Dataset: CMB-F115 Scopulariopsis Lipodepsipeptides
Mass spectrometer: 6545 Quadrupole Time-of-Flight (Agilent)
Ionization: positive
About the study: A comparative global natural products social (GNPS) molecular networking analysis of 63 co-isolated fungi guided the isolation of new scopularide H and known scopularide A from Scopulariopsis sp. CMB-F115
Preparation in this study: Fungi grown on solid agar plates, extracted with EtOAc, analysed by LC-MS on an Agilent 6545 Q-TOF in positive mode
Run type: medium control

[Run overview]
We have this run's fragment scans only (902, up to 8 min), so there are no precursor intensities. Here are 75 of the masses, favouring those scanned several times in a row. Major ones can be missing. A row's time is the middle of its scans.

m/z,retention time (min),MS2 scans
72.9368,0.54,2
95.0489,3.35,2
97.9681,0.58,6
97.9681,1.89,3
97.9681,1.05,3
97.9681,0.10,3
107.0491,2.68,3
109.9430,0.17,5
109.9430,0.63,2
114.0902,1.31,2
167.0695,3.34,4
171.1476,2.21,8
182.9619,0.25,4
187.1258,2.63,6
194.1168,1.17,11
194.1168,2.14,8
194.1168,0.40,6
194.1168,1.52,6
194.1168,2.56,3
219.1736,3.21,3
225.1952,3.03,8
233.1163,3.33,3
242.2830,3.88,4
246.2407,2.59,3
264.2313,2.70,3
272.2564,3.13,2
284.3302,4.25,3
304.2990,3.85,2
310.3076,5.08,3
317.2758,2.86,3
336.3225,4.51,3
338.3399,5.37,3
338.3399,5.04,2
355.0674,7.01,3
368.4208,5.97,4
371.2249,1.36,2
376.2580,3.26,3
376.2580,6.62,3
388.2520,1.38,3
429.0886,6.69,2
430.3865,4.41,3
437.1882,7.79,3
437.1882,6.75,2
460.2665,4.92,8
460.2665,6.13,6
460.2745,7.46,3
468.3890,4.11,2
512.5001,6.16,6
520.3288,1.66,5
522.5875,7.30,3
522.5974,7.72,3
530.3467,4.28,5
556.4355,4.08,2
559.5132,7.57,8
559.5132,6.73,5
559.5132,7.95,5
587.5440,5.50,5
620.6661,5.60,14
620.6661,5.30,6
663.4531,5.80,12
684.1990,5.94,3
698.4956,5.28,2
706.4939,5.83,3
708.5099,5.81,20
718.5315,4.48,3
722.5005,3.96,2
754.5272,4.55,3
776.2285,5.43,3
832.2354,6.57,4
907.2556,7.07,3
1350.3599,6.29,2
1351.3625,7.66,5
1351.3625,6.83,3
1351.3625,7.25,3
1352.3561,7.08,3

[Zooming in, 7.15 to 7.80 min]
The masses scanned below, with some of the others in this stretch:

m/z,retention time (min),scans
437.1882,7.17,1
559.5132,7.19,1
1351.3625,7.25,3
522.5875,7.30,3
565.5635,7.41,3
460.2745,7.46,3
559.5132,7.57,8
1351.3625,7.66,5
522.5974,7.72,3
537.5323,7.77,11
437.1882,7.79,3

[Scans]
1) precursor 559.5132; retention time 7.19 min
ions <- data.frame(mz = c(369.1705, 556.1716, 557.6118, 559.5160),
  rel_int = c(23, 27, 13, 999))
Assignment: Composition C34H68N2NaO2+; not identified further. This ion alone may not settle the call.

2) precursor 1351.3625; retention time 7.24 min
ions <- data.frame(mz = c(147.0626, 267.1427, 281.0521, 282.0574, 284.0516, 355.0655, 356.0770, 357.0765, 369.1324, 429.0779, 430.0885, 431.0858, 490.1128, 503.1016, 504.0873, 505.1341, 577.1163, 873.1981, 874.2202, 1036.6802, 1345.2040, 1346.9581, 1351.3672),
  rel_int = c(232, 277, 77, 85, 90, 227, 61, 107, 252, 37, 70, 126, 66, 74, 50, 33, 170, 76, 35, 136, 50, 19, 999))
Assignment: Likely siloxane background ion. This scan alone may not settle the call. Confidence 0.93.

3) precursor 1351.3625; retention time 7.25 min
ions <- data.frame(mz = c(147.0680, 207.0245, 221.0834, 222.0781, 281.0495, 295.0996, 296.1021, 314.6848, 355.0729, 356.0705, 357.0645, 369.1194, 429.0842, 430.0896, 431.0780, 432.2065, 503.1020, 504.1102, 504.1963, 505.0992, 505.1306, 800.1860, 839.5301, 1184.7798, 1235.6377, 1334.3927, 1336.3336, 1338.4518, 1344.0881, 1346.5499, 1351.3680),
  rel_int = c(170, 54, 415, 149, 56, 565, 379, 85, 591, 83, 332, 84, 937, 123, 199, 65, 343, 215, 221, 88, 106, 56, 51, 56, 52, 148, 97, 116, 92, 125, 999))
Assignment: Likely siloxane background ion. Confidence 0.95.

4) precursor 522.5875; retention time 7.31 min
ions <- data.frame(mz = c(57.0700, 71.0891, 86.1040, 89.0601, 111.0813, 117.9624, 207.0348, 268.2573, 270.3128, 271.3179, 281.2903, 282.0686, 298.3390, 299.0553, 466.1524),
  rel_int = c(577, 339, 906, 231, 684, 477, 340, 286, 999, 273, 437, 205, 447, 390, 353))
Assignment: Low-mass fragments fit 89.0601 C4H9O2+, 57.0700 C4H9+. Formula: undetermined. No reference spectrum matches.

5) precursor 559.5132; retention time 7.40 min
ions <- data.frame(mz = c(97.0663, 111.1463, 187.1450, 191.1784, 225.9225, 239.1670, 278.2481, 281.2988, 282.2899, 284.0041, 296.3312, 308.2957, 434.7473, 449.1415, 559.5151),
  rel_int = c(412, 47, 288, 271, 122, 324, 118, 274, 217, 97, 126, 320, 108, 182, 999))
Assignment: Low-mass fragments fit 97.0663 C6H9O+. Ranked ion formulas (unconfirmed): C36H67N2O2+ 0.18. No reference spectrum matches.

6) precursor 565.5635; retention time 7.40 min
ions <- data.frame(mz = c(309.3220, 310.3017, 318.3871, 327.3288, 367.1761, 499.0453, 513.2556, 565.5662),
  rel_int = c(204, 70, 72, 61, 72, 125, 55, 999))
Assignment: Composition C36H73N2O2+; not identified further. This scan alone may not settle the call.

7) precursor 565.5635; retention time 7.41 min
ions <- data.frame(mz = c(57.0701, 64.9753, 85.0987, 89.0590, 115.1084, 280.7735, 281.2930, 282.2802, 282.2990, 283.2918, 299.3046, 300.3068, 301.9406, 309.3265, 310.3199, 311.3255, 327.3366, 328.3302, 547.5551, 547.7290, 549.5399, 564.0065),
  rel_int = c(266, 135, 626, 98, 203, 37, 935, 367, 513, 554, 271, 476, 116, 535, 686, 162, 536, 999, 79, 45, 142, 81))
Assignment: [M+H]+ of C36H72N2O2; a weak lead is N-[2-(hexadecanoylamino)ethyl]octadecanamide, CCCCCCCCCCCCCCCCCC(=O)NCCNC(=O)CCCCCCCCCCCCCCC or something close to it. This scan alone may not settle the call. Confidence 0.65.
Peak assignments:
- 549.5399 C35H69N2O2+ (loss of CH4)
- 547.5551 C36H71N2O+ (loss of H2O)
- 327.3366 C20H43N2O+
- 309.3265 C20H41N2+
- 299.3046 C18H39N2O+
- 282.2802 C18H36NO+
- 281.2930 C18H37N2+
- 57.0701 C4H9+

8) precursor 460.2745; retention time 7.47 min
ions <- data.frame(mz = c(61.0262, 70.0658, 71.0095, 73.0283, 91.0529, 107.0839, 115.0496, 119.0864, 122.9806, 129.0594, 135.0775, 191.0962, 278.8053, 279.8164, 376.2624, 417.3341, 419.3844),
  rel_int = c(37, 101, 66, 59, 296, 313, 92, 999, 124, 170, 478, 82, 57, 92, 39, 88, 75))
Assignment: Low-mass fragments fit 73.0283 C3H5O2+, 70.0658 C4H8N+. Formula: undetermined. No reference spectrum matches.

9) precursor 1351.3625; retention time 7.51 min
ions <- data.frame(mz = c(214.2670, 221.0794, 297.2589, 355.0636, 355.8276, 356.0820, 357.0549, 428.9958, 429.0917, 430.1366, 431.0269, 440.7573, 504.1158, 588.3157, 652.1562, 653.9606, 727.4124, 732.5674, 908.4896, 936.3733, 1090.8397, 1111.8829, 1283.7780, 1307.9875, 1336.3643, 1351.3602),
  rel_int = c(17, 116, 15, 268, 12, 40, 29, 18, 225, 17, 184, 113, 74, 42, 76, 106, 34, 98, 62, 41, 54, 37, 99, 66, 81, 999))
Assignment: Likely siloxane background ion. This scan alone may not settle the call. Confidence 0.93.

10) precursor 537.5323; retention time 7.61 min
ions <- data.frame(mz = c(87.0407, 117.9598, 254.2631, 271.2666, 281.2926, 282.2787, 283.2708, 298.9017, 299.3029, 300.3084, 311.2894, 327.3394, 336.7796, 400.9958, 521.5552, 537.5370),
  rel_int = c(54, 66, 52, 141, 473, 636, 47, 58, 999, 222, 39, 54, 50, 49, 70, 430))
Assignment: Ranked ion formulas (unconfirmed): C34H69N2O2+ 0.36. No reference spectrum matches.

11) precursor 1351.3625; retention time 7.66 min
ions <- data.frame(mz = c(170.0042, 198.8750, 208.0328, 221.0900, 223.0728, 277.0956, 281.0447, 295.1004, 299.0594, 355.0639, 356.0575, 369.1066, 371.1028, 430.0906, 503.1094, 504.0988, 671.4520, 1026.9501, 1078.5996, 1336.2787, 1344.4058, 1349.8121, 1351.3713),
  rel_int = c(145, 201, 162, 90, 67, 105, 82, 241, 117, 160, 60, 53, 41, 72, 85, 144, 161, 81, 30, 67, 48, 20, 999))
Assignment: Likely siloxane background ion. This scan alone may not settle the call. Confidence 0.93.

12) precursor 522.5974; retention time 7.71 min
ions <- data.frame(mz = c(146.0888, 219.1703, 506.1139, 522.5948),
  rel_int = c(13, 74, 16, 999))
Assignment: Best ion formula, uncertain: C36H76N+.

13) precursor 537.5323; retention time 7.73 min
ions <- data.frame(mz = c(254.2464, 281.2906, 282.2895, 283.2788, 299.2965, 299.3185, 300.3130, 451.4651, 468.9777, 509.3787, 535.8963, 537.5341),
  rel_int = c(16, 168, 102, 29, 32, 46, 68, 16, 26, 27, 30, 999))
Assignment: Best ion formula, uncertain: C34H69N2O2+.

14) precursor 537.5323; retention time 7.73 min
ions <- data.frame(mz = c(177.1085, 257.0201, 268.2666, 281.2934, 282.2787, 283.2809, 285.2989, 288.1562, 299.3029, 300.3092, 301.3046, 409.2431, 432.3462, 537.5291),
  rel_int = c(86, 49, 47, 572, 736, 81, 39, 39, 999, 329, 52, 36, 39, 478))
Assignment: [M+H]+ of C34H68N2O2; a weak lead is N-[2-(hexadecanoylamino)ethyl]hexadecanamide, CCCCCCCCCCCCCCCC(=O)NCCNC(=O)CCCCCCCCCCCCCCC or something close to it. Confidence 0.68. Likely class: Fatty Acyls. This scan alone may not settle the call.
Peak assignments:
- 537.5291 C34H69N2O2+ precursor
- 299.3029 C18H39N2O+
- 282.2787 C18H36NO+
- 281.2934 C18H37N2+

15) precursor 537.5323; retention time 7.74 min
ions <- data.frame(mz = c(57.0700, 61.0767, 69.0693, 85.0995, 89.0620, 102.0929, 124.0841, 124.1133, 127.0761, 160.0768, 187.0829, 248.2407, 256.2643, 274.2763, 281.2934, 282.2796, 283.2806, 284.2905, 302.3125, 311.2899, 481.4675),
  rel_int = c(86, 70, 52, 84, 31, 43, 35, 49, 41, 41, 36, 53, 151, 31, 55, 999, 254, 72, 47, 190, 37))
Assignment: Best ion formula, uncertain: C34H69N2O2+. Confidence 0.51.
Peak assignments:
- 282.2796 C18H36NO+
- 281.2934 C18H37N2+
- 256.2643 C16H34NO+
- 127.0761 C7H11O2+
- 124.1133 C8H14N+
- 85.0995 C6H13+
- 69.0693 C5H9+
- 61.0767 C2H9N2+
- 57.0700 C4H9+
Candidates for C34H68N2O2 [M+H]+, with the chance of each:
- N-[2-(hexadecanoylamino)ethyl]hexadecanamide, CCCCCCCCCCCCCCCC(=O)NCCNC(=O)CCCCCCCCCCCCCCC (0.30)
- N-[1-(hexadecanoylamino)ethyl]hexadecanamide, CCCCCCCCCCCCCCCC(=O)NC(C)NC(=O)CCCCCCCCCCCCCCC (0.15)
- none of these (0.55)

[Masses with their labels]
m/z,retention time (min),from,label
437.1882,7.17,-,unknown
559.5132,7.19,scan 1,probably C34H68N2NaO2+
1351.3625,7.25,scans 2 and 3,probably a siloxane background ion
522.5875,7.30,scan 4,unknown
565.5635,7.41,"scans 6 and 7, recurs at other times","tentatively N-[2-(hexadecanoylamino)ethyl]octadecanamide or an isomer, C36H72N2O2 [M+H]+, usually a lab contaminant (perhaps background, or a peak's tail)"
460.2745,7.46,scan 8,unknown
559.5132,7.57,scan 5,unknown
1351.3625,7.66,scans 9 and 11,probably a siloxane background ion
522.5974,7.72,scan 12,tentatively C36H76N+
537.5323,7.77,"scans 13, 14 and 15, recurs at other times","tentatively N-[2-(hexadecanoylamino)ethyl]hexadecanamide or an isomer, C34H68N2O2 [M+H]+, usually a lab contaminant (perhaps background, or a peak's tail)"
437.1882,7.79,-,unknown